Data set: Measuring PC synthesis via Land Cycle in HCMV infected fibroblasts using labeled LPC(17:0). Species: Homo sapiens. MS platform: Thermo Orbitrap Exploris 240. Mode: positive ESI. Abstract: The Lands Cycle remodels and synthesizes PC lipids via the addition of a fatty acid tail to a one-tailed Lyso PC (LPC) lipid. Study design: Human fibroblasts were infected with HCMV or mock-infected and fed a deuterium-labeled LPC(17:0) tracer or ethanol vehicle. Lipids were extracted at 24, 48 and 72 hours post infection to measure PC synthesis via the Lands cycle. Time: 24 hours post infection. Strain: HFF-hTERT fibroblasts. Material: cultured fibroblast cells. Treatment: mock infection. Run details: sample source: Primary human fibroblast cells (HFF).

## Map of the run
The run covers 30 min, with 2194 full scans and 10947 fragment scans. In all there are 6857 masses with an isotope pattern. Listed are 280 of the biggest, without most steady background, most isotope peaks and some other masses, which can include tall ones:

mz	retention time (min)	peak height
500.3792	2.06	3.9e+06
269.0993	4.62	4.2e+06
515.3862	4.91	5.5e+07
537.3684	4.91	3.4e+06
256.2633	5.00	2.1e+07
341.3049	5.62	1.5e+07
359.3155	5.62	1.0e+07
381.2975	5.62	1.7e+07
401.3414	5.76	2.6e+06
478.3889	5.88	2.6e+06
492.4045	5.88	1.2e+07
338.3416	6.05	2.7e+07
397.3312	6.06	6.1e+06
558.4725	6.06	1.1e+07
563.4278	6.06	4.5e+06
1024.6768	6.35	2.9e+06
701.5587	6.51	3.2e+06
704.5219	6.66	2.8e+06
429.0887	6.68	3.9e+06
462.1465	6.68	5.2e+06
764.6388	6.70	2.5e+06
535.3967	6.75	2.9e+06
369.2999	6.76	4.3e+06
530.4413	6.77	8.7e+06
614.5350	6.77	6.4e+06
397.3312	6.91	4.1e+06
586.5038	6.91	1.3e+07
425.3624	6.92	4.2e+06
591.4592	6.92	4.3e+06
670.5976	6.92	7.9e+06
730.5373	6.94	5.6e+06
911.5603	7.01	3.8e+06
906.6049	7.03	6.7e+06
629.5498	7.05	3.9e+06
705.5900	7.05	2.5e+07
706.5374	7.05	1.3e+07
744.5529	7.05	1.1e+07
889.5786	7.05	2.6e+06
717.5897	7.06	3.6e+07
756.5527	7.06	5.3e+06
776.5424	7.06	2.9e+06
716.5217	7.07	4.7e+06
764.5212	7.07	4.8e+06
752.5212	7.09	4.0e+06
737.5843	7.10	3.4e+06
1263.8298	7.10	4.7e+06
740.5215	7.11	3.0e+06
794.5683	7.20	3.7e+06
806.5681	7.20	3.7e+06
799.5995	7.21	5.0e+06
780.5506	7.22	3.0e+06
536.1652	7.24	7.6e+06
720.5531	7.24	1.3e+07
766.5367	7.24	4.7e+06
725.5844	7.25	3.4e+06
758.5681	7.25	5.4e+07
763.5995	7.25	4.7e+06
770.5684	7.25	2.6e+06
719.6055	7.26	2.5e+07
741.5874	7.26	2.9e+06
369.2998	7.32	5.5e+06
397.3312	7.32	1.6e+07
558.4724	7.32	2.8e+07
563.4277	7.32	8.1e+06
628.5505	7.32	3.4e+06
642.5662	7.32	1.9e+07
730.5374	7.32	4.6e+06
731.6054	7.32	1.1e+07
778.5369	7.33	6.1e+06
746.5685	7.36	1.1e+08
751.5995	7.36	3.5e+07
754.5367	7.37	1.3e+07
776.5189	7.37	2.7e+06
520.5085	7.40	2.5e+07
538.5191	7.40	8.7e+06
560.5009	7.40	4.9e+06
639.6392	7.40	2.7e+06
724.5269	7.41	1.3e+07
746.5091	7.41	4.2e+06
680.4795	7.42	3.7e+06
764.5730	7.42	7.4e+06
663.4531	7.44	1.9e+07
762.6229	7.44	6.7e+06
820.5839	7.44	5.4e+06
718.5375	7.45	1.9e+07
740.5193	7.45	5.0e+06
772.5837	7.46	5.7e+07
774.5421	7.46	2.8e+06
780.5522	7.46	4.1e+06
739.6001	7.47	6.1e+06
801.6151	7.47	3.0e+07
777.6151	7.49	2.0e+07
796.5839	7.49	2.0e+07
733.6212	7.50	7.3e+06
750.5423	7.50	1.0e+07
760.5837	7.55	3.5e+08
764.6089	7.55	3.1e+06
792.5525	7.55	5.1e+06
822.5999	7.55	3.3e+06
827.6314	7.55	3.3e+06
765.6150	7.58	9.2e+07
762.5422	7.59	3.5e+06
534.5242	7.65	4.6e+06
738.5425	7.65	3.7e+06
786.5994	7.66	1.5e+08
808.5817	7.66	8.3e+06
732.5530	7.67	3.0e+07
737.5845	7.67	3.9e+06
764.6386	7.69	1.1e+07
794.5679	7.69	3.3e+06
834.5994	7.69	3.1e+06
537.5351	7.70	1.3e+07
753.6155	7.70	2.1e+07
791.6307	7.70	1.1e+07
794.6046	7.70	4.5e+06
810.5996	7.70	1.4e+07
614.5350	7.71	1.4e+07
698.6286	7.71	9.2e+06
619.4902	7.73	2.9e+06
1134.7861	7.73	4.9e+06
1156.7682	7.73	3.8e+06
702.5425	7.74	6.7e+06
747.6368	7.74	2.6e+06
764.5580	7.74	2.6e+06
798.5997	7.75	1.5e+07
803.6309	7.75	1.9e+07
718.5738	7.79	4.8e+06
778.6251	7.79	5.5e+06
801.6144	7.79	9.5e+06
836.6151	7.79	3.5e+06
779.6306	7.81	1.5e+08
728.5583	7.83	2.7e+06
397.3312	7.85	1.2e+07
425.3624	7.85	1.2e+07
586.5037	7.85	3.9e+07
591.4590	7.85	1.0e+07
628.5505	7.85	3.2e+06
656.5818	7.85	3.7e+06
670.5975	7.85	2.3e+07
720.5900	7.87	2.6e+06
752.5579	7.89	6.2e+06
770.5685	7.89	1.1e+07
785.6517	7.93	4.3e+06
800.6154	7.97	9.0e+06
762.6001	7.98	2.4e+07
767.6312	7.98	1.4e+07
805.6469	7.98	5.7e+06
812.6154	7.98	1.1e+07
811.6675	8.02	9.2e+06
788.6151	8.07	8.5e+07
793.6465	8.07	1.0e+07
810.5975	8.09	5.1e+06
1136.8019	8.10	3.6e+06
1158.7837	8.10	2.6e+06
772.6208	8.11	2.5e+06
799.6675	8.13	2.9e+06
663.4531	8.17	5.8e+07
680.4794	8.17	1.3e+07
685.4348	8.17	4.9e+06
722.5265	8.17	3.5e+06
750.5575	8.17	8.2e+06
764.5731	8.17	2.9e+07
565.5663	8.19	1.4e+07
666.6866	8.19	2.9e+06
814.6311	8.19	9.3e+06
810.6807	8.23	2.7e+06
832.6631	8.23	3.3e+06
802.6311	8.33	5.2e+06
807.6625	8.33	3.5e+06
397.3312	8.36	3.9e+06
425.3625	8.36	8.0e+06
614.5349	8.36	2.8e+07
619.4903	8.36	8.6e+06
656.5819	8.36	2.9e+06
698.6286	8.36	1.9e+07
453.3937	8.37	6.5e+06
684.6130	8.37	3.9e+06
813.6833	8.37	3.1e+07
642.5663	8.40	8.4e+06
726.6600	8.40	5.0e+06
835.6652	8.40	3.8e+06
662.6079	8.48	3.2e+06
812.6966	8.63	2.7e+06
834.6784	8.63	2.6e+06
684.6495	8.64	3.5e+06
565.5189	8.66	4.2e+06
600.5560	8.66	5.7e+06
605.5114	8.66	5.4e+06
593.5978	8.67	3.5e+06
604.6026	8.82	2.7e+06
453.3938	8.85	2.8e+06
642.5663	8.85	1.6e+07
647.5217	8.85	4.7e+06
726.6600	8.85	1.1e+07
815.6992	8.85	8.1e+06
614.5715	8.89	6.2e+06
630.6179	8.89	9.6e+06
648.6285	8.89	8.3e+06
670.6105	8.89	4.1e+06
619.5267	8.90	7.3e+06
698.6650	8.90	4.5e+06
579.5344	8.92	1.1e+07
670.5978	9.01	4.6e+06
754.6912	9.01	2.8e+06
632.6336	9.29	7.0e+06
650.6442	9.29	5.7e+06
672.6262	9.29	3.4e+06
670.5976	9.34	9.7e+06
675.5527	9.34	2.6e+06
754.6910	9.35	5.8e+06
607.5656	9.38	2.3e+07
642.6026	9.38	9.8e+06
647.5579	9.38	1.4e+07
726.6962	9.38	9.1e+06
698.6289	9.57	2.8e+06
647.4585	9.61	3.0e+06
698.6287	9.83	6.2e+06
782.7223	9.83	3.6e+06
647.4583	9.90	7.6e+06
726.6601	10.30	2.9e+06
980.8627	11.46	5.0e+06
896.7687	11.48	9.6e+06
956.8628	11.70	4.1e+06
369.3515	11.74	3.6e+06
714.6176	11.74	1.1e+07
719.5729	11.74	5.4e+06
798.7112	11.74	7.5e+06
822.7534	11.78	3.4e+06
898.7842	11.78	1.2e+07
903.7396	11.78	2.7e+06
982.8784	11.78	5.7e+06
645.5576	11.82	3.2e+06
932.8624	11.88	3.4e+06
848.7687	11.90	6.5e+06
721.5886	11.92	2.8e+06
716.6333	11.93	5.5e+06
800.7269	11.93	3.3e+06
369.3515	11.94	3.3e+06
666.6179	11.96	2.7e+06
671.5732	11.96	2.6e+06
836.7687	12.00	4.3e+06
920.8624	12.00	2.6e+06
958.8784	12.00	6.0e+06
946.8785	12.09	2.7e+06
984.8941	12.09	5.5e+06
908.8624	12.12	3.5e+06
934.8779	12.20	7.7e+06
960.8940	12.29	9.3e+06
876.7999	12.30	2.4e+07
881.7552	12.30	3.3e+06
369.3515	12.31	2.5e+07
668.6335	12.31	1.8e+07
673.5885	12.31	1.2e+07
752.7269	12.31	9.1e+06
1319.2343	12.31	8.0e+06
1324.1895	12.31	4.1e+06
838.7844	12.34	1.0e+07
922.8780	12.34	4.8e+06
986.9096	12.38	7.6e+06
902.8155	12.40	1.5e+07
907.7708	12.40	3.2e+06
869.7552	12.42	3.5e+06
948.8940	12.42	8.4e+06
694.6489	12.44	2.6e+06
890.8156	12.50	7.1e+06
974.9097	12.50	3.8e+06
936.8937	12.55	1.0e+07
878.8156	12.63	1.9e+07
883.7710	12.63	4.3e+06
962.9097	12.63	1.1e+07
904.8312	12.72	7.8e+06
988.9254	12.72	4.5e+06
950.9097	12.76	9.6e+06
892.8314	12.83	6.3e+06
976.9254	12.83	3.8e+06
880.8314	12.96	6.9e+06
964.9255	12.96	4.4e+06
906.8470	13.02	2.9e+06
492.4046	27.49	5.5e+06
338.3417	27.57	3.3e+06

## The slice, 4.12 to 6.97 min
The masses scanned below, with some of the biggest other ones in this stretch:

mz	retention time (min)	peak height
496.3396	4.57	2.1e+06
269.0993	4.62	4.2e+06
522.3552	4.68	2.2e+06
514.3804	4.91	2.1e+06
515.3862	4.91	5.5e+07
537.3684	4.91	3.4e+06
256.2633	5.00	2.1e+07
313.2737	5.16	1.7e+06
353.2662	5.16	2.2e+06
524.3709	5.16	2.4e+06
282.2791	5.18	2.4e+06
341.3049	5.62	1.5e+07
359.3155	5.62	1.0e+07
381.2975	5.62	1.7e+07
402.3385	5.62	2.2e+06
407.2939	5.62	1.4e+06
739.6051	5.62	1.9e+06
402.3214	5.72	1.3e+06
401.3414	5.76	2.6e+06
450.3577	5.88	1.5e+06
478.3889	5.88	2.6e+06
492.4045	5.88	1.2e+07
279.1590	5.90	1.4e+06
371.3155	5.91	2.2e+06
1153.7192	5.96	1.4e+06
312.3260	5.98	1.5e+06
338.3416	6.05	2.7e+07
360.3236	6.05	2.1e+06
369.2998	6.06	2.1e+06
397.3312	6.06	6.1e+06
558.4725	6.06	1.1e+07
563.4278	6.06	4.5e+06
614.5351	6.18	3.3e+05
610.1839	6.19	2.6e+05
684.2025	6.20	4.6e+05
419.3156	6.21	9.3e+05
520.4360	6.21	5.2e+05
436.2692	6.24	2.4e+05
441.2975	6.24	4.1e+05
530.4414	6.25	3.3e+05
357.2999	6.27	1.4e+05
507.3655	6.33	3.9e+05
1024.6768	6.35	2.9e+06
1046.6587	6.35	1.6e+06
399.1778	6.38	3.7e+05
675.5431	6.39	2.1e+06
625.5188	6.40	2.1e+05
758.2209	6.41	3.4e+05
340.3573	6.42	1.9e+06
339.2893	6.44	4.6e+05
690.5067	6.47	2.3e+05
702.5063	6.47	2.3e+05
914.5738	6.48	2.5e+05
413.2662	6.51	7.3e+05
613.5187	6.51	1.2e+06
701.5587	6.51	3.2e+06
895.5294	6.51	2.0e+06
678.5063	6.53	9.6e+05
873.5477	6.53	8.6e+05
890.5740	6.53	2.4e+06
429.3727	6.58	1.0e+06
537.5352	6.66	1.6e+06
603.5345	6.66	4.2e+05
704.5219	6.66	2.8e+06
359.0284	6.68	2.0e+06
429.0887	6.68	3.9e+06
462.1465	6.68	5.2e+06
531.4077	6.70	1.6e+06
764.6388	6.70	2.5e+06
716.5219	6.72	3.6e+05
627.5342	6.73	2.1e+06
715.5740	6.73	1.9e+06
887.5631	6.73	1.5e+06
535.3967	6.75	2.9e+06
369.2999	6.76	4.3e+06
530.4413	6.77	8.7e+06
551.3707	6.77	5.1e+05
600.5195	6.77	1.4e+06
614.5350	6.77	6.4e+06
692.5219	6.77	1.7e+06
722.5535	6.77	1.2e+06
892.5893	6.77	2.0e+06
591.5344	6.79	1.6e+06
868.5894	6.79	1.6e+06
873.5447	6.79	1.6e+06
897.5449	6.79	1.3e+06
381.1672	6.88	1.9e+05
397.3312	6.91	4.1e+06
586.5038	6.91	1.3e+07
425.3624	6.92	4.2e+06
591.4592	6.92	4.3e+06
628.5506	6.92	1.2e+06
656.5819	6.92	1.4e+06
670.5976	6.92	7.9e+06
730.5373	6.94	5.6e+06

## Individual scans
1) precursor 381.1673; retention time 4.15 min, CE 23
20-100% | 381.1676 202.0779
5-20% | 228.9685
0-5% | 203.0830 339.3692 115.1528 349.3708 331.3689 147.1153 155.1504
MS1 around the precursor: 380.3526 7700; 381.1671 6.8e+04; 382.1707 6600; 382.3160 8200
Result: Best ion formula, uncertain: C21H26NaO5+. This ion alone may not settle the call.

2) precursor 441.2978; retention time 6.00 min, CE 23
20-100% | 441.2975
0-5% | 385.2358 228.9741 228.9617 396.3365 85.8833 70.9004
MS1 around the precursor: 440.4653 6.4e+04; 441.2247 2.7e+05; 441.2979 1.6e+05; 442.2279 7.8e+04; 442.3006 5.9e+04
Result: The ion is C26H42NaO4+. This ion alone may not settle the call. The spectrum may be mixed.

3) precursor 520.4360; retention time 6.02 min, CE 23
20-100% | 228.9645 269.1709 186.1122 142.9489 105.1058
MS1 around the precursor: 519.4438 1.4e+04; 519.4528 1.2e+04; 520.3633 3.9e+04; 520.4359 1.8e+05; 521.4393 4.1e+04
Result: Best ion formula, uncertain: C32H58NO4+. This scan alone may not settle the call. Some main peaks are unassigned, so the spectrum may be mixed.

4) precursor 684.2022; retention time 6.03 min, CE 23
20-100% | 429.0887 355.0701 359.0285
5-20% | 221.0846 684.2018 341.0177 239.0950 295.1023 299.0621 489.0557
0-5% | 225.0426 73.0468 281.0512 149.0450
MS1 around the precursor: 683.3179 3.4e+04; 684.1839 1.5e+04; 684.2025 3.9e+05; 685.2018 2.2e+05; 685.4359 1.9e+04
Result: Reads as siloxane background ion. Estimated probability 0.95.

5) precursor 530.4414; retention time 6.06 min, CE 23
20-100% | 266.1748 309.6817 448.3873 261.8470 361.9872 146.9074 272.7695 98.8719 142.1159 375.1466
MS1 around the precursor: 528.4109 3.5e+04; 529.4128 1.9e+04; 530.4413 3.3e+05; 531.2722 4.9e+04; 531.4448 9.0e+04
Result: Best ion formula, uncertain: C30H60NO6+. This scan alone may not settle the call. Some main peaks are unassigned, so the spectrum may be mixed.

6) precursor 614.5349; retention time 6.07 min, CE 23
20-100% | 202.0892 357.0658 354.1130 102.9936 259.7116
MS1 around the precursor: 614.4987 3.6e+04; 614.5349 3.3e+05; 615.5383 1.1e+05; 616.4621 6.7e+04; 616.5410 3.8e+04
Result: Best ion formula, uncertain: C36H72NO6+. This scan alone may not settle the call. Some main peaks are unassigned, so the spectrum may be mixed.

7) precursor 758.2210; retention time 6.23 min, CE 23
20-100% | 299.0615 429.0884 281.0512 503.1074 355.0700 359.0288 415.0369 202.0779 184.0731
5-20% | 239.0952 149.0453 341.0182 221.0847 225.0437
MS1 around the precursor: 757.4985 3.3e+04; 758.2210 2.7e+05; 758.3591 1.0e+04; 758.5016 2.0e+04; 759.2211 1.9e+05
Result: No formula scored well. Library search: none.

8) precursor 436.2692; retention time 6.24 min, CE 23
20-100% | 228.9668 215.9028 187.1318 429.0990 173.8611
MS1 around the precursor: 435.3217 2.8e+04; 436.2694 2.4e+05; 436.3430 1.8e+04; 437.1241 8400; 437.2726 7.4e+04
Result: Best ion formula, uncertain: C24H38NO6+. Some main peaks are unassigned, so the spectrum may be mixed.

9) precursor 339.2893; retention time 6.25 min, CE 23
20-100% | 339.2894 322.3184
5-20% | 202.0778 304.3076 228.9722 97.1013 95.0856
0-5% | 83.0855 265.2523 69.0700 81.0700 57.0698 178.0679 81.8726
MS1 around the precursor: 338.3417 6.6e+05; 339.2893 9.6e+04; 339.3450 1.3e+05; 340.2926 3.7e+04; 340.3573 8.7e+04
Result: Best ion formula, uncertain: C21H39O3+. This scan alone may not settle the call. The spectrum may be mixed.

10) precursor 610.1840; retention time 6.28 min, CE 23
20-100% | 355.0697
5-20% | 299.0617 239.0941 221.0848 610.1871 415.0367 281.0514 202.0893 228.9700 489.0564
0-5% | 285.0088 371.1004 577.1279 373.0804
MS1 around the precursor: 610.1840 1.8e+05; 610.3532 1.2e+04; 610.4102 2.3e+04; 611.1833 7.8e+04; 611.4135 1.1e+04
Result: Reads as siloxane background ion. Estimated probability 0.95.

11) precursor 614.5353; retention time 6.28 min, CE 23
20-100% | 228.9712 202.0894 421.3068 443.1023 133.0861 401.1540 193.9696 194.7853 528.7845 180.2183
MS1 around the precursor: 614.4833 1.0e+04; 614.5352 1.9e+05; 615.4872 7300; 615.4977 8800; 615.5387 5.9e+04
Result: The ion is C36H72NO6+. This scan alone may not settle the call. Some main peaks are unassigned, so the spectrum may be mixed.

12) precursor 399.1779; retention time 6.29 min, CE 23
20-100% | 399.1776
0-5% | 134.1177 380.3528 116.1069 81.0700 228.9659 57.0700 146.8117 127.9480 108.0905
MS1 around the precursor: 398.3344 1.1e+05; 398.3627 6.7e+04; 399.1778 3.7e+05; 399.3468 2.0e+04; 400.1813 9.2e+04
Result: Best ion formula, uncertain: C21H28NaO6+. This ion alone may not settle the call.

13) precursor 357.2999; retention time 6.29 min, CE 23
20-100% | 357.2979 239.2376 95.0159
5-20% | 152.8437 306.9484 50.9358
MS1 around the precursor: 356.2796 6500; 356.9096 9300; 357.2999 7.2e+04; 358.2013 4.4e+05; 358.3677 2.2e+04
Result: Best ion formula, uncertain: C21H41O4+.

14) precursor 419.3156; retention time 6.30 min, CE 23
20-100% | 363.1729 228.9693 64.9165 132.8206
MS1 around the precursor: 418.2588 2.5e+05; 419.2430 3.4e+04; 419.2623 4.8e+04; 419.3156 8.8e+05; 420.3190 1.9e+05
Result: The ion is C26H43O4+. This scan alone may not settle the call. Some main peaks are unassigned, so the spectrum may be mixed.

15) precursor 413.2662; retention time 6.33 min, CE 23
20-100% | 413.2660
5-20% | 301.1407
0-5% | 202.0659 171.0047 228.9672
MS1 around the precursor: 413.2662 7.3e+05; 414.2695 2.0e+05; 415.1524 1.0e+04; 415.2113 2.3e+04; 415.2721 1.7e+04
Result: Tentatively Diisooctyl phthalate, CC(C)CCCCCOC(=O)c1ccccc1C(=O)OCCCCCC(C)C or a related isomer (C24H38O4, [M+Na]+). Estimated probability 0.52. Class: Benzene and substituted derivatives.
Fragment ions: 413.2660 = C24H38NaO4+ precursor; 301.1407 = C16H22NaO4+

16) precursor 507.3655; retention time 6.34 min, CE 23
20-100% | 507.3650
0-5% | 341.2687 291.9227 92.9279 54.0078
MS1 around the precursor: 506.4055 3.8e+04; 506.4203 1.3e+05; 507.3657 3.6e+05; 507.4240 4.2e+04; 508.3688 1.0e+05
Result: Best ion formula, uncertain: C28H52NaO6+.
Fragment ions: 507.3650 = C28H52NaO6+ precursor; 341.2687 = C20H37O4+

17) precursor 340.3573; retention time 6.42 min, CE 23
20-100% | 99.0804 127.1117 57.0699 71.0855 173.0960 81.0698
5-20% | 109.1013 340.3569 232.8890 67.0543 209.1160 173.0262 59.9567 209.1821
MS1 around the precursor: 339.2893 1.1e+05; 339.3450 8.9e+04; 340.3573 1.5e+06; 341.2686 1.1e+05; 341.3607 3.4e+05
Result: Best ion formula, uncertain: C22H46NO+. Estimated probability 0.85.
Fragment ions: 340.3569 = C22H46NO+ precursor; 127.1117 = C8H15O+; 109.1013 = C8H13+; 99.0804 = C6H11O+; 81.0698 = C6H9+; 71.0855 = C5H11+; 67.0543 = C5H7+; 57.0699 = C4H9+

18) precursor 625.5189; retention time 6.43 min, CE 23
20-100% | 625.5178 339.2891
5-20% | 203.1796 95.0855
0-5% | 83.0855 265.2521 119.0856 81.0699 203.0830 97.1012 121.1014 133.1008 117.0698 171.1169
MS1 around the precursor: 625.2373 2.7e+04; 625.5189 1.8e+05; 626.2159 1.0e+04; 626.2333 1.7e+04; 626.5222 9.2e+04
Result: C41H69O4+; most likely C41H70O5 as [M+H-H2O]+. No structure assigned. Estimated probability 0.93. Class: Glycerolipids.
Fragment ions: 625.5178 = C41H69O4+ precursor; 339.2891 = C21H39O3+; 265.2521 = C18H33O+; 203.1796 = C15H23+; 171.1169 = C13H15+; 133.1008 = C10H13+; 121.1014 = C9H13+; 119.0856 = C9H11+; 117.0698 = C9H9+; 97.1012 = C7H13+; 95.0855 = C7H11+; 83.0855 = C6H11+; 81.0699 = C6H9+

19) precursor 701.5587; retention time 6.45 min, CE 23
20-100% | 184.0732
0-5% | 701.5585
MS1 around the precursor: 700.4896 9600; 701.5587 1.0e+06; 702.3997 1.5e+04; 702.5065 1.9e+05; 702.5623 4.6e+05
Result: Lipid SM 34:2;O2 (C39H77N2O6P, [M+H]+); chains and positions are not fixed. Estimated probability 0.99.
Fragment ions: 701.5585 = C39H78N2O6P+ precursor; 184.0732 = C5H15NO4P+

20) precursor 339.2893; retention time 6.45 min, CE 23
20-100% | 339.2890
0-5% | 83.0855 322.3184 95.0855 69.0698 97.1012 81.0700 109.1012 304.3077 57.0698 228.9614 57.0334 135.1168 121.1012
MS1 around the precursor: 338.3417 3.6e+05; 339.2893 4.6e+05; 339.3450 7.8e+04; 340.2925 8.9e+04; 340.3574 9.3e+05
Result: Lipid MG 18:1 (C21H40O4, [M+H-H2O]+); chains and positions are not fixed. Estimated probability 0.91.
Fragment ions: 339.2890 = C21H39O3+ precursor; 135.1168 = C10H15+; 121.1012 = C9H13+; 109.1012 = C8H13+; 97.1012 = C7H13+; 95.0855 = C7H11+; 83.0855 = C6H11+; 81.0700 = C6H9+; 69.0698 = C5H9+; 57.0698 = C4H9+; 57.0334 = C3H5O+

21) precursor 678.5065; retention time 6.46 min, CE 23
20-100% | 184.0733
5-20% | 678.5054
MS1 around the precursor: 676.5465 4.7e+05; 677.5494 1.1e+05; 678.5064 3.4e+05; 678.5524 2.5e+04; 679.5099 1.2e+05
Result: Lipid PC 28:0 (C36H72NO8P, [M+H]+); chains and positions are not fixed. Estimated probability 0.95.
Fragment ions: 678.5054 = C36H73NO8P+ precursor; 184.0733 = C5H15NO4P+

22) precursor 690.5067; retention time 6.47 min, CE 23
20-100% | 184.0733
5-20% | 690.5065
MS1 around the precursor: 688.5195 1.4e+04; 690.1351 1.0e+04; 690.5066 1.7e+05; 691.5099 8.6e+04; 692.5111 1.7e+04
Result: PC 29:1, C37H72NO8P, [M+H]+; phosphatidylcholine by its class-specific fragments. Sum composition; the individual chains are not resolved.
Fragment ions: 690.5065 = C37H73NO8P+ precursor; 184.0733 = C5H15NO4P+

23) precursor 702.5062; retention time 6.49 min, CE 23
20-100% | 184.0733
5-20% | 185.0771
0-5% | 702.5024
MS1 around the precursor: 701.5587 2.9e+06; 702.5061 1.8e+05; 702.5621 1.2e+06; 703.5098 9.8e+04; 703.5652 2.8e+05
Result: C38H73NO8P+; most likely C38H72NO8P as [M+H]+. No structure assigned. Estimated probability 1.00. Class: Glycerophospholipids.
Fragment ions: 702.5024 = C38H73NO8P+ precursor; 184.0733 = C5H15NO4P+

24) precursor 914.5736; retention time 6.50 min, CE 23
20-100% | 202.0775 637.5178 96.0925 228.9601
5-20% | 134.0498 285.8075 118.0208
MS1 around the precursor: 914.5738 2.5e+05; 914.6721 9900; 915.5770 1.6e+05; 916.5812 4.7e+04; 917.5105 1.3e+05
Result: Best ion formula, uncertain: C48H85NO13P+. This ion alone may not settle the call. Estimated probability 0.81.

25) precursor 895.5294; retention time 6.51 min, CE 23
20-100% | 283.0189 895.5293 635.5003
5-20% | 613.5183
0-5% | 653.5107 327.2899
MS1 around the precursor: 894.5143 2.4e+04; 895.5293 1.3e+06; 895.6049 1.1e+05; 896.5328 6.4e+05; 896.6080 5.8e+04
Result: C46H81NaO13P+; most likely C46H81O13P as [M+Na]+. No structure assigned. Estimated probability 0.97. Class: Glycerophospholipids.
Fragment ions: 895.5293 = C46H81NaO13P+ precursor; 283.0189 = C6H13NaO9P+

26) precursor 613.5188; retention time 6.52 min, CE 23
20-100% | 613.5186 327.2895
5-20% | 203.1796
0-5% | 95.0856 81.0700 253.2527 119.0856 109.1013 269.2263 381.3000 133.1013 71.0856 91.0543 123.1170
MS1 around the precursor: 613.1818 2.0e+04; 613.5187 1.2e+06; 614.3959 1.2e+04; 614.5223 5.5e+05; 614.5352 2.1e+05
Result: Comes out with scan 25, which has this ion among its fragments, so it may be a piece formed before the scan. Going by this scan only: The ion is C40H69O4+. Estimated probability 0.95. Class: Glycerolipids.
Fragment ions: 613.5186 = C40H69O4+ precursor; 381.3000 = C23H41O4+; 327.2895 = C20H39O3+; 269.2263 = C20H29+; 253.2527 = C17H33O+; 203.1796 = C15H23+; 133.1013 = C10H13+; 123.1170 = C9H15+; 119.0856 = C9H11+; 109.1013 = C8H13+; 95.0856 = C7H11+; 91.0543 = C7H7+; 81.0700 = C6H9+; 71.0856 = C5H11+

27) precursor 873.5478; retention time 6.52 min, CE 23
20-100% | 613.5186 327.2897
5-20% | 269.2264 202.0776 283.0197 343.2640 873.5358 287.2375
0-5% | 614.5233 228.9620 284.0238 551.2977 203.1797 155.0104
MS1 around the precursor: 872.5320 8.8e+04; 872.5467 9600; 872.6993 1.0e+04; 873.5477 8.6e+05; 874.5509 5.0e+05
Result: Appears at about the same time as scan 25, and the two masses fit one molecule, C46H81O13P, as [M+Na]+ there and [M+H]+ here. Lipid PI 37:4 (C46H81O13P, [M+H]+); chains and positions are not fixed. Estimated probability 0.96.
Fragment ions: 613.5186 = C40H69O4+; 343.2640 = C23H35O2+; 327.2897 = C20H39O3+; 287.2375 = C20H31O+; 269.2264 = C20H29+

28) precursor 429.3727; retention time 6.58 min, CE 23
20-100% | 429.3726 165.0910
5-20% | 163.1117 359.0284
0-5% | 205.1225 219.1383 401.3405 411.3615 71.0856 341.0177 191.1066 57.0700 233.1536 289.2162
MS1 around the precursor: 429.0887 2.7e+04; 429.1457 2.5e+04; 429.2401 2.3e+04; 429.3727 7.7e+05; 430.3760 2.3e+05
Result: The ion is C29H49O2+. Estimated probability 0.99. Class: Prenol lipids.
Fragment ions: 429.3726 = C29H49O2+ precursor; 411.3615 = C29H47O+; 401.3405 = C27H45O2+; 289.2162 = C19H29O2+; 233.1536 = C15H21O2+; 219.1383 = C14H19O2+; 205.1225 = C13H17O2+; 191.1066 = C12H15O2+; 165.0910 = C10H13O2+; 163.1117 = C11H15O+; 71.0856 = C5H11+; 57.0700 = C4H9+

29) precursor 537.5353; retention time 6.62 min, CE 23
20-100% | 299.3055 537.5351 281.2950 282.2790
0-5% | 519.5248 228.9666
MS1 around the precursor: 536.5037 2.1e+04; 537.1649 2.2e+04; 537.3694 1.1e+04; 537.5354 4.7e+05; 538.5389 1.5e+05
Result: C34H69N2O2+; most likely C34H68N2O2 as [M+H]+. No structure assigned. Estimated probability 0.96. Class: Fatty Acyls.
Fragment ions: 537.5351 = C34H69N2O2+ precursor; 299.3055 = C18H39N2O+; 282.2790 = C18H36NO+; 281.2950 = C18H37N2+
Structure candidates for C34H68N2O2 [M+H]+, most likely first: N-[2-(hexadecanoylamino)ethyl]hexadecanamide, CCCCCCCCCCCCCCCC(=O)NCCNC(=O)CCCCCCCCCCCCCCC: 0.55; something else: 0.45

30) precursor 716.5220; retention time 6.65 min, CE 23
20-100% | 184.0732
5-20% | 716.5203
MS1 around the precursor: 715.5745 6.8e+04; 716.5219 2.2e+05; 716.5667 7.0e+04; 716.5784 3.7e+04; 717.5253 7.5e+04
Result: The ion is C39H75NO8P+. Estimated probability 0.95. Class: Glycerophospholipids.
Fragment ions: 716.5203 = C39H75NO8P+ precursor; 184.0732 = C5H15NO4P+

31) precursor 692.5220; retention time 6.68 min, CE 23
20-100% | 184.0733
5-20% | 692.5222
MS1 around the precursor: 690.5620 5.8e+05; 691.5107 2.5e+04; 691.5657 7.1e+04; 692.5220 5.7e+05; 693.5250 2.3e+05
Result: C37H75NO8P+; most likely C37H74NO8P as [M+H]+. No structure assigned. Estimated probability 0.99. Class: Glycerophospholipids.
Fragment ions: 692.5222 = C37H75NO8P+ precursor; 184.0733 = C5H15NO4P+

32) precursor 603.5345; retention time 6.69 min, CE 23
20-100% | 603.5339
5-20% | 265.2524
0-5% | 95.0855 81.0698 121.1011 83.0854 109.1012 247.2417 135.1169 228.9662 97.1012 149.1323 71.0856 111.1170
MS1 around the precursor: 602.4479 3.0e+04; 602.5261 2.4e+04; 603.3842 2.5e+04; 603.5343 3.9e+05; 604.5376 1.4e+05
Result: The ion is C39H71O4+. Estimated probability 0.92. Class: Glycerolipids.
Fragment ions: 603.5339 = C39H71O4+ precursor; 265.2524 = C18H33O+; 247.2417 = C18H31+; 149.1323 = C11H17+; 135.1169 = C10H15+; 121.1011 = C9H13+; 111.1170 = C8H15+; 109.1012 = C8H13+; 97.1012 = C7H13+; 95.0855 = C7H11+; 83.0854 = C6H11+; 81.0698 = C6H9+; 71.0856 = C5H11+

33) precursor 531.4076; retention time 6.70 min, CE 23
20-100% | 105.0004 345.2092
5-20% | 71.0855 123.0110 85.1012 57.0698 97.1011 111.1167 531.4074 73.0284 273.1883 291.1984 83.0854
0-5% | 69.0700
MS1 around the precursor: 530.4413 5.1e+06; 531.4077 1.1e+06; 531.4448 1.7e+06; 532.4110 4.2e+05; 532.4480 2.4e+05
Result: C30H59O5S+; most likely C30H58O5S as [M+H]+. No structure assigned. Estimated probability 0.97. Class: Carboxylic acids and derivatives.
Fragment ions: 531.4074 = C30H59O5S+ precursor; 345.2092 = C18H33O4S+; 291.1984 = C15H31O3S+; 273.1883 = C15H29O2S+; 123.0110 = C3H7O3S+; 111.1167 = C8H15+; 105.0004 = C3H5O2S+; 97.1011 = C7H13+; 85.1012 = C6H13+; 83.0854 = C6H11+; 73.0284 = C3H5O2+; 71.0855 = C5H11+; 57.0698 = C4H9+
Structure candidates for C30H58O5S [M+H]+, most likely first: Didodecyl 3,3'-sulphinylbispropionate, CCCCCCCCCCCCOC(=O)CC[S+]([O-])CCC(=O)OCCCCCCCCCCCC: 0.44; CCCCCCCCCCCCOC(=O)CCSCCC(=O)OCCCCCCC(O)CCCCC: 0.04; CCCCCCCCCCCCOC(=O)CCSCC(O)C(=O)OCCCCCCCCCCCC: 0.03; CCCCCCCCCCCCOC(=O)CCSCCC(=O)OCCCCCCCCCCCCO (in silico): 0.03; something else: 0.46

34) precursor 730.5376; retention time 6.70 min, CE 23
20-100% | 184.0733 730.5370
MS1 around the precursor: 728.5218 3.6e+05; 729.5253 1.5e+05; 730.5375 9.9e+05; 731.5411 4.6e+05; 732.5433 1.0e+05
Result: C40H77NO8P+; most likely C40H76NO8P as [M+H]+. No structure assigned. Estimated probability 0.91. Class: Glycerophospholipids. This scan alone may not settle the call.
Fragment ions: 730.5370 = C40H77NO8P+ precursor; 184.0733 = C5H15NO4P+

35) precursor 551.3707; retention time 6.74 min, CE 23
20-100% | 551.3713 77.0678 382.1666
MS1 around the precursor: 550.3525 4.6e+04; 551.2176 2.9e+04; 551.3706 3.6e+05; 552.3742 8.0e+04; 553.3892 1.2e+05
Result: Best ion formula, uncertain: C30H56KO6+. This ion alone may not settle the call.

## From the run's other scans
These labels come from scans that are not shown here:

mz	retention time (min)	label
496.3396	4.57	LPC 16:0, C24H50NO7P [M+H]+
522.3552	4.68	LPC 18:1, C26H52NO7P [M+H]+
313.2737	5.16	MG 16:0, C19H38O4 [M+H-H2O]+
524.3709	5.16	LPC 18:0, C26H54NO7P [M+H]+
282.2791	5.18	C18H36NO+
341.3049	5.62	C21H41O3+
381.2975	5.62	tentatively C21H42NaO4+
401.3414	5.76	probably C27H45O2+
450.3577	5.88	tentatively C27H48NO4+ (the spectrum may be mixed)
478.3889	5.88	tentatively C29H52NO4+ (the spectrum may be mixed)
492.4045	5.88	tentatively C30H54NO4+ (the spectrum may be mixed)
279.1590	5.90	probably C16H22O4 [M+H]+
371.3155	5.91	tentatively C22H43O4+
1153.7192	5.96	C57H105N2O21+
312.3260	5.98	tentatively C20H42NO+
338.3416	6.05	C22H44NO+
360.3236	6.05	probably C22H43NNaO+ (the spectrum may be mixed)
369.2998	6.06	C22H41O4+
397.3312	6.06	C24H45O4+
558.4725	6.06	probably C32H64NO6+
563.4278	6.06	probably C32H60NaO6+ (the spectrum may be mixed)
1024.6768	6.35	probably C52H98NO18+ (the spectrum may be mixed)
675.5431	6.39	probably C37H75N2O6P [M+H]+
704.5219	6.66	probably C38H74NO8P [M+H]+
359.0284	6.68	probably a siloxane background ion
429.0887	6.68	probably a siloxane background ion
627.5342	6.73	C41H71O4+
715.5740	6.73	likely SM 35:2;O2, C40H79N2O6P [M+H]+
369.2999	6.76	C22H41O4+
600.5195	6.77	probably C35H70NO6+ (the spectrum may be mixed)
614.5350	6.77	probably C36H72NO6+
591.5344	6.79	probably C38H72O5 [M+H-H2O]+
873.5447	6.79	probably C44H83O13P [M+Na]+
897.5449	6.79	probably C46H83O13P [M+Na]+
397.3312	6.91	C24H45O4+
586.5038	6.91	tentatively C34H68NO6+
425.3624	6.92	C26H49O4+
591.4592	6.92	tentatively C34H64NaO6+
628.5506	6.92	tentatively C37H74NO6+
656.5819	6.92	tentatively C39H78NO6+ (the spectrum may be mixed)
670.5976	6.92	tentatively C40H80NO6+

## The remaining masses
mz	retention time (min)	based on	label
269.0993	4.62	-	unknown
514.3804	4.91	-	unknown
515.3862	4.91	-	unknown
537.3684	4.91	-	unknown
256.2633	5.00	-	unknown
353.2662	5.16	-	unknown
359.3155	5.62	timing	probably [M+H]+ of the molecule that gives 381.2975 (tentatively C21H42O4)
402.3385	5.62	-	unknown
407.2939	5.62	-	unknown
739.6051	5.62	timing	probably [2M+Na]+ of the molecule that gives 381.2975 (tentatively C21H42O4)
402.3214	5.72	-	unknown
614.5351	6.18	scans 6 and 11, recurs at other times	tentatively C36H72NO6+ (the spectrum may be mixed) (perhaps background, or a peak's tail)
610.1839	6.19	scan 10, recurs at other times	probably a siloxane background ion (perhaps background, or a peak's tail)
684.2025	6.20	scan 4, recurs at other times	probably a siloxane background ion (perhaps background, or a peak's tail)
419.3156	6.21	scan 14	probably C26H43O4+ (the spectrum may be mixed)
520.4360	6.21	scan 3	tentatively C32H58NO4+ (the spectrum may be mixed)
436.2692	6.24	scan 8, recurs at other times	tentatively C24H38NO6+ (the spectrum may be mixed) (perhaps background, or a peak's tail)
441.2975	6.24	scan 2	probably C26H42NaO4+ (the spectrum may be mixed)
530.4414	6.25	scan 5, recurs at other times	tentatively C30H60NO6+ (the spectrum may be mixed) (perhaps background, or a peak's tail)
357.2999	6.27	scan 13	tentatively C21H41O4+
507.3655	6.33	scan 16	tentatively C28H52NaO6+
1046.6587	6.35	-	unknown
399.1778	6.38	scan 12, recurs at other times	tentatively C21H28NaO6+ (perhaps background, or a peak's tail)
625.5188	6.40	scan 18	probably C41H70O5 [M+H-H2O]+
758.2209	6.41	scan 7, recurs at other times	unknown (perhaps background, or a peak's tail)
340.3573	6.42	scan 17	tentatively C22H46NO+
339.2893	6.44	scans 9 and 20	MG 18:1, C21H40O4 [M+H-H2O]+
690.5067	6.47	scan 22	PC 29:1, C37H72NO8P [M+H]+
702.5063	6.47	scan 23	probably C38H72NO8P [M+H]+
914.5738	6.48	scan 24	tentatively C48H85NO13P+
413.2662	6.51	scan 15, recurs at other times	tentatively Diisooctyl phthalate or an isomer, C24H38O4 [M+Na]+, usually a lab contaminant (perhaps background, or a peak's tail)
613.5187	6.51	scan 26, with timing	C40H69O4+, probably an in-source fragment of the molecule that gives 873.5477 (PI 37:4)
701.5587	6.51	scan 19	SM 34:2;O2, C39H77N2O6P [M+H]+
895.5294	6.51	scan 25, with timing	probably [M+Na]+ of the molecule that gives 873.5477 (PI 37:4)
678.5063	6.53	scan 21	PC 28:0, C36H72NO8P [M+H]+
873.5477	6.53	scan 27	PI 37:4, C46H81O13P [M+H]+
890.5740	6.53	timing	probably [M+NH4]+ of the molecule that gives 873.5477 (PI 37:4)
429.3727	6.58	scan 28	C29H49O2+
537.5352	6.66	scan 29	probably C34H68N2O2 [M+H]+
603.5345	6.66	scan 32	C39H71O4+
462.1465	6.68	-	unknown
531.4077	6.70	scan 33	probably C30H58O5S [M+H]+
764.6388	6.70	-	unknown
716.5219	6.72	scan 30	C39H75NO8P+
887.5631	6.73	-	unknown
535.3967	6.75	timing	probably [M+Na]+ of the molecule that gives 551.3707 (tentatively C30H56O6)
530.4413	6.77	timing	probably [M+NH4]+ of the molecule that gives 551.3707 (tentatively C30H56O6)
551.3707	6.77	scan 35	tentatively C30H56KO6+, which with 535.3967 and 530.4413 fits [M+K]+ of C30H56O6
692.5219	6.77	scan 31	probably C37H74NO8P [M+H]+
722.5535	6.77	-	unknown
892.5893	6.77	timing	probably [M+NH4]+ of the molecule that gives 897.5449 (C46H83O13P)
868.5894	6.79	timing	probably [M+NH4]+ of the molecule that gives 873.5447 (C44H83O13P)
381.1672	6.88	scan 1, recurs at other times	tentatively C21H26NaO5+ (perhaps background, or a peak's tail)
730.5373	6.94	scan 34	probably C40H76NO8P [M+H]+

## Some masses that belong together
- At 5.62 min, 3 masses probably come from one molecule, C21H42O4: 381.2975 [M+Na]+, 359.3155 [M+H]+ and 739.6051 [2M+Na]+.
- At 6.53 min, 4 masses probably come from one molecule, PI 37:4 (C46H81O13P): 873.5477 [M+H]+, 895.5294 [M+Na]+, 890.5740 [M+NH4]+ and 613.5187 fragment.
- At 6.77 min, 3 masses probably come from one molecule, C30H56O6: 551.3707 [M+K]+, 535.3967 [M+Na]+ and 530.4413 [M+NH4]+.
- At 6.79 min, 2 masses probably come from one molecule, C44H83O13P: 873.5447 [M+Na]+ and 868.5894 [M+NH4]+.
- At 6.79 min, 2 masses probably come from one molecule, C46H83O13P: 897.5449 [M+Na]+ and 892.5893 [M+NH4]+.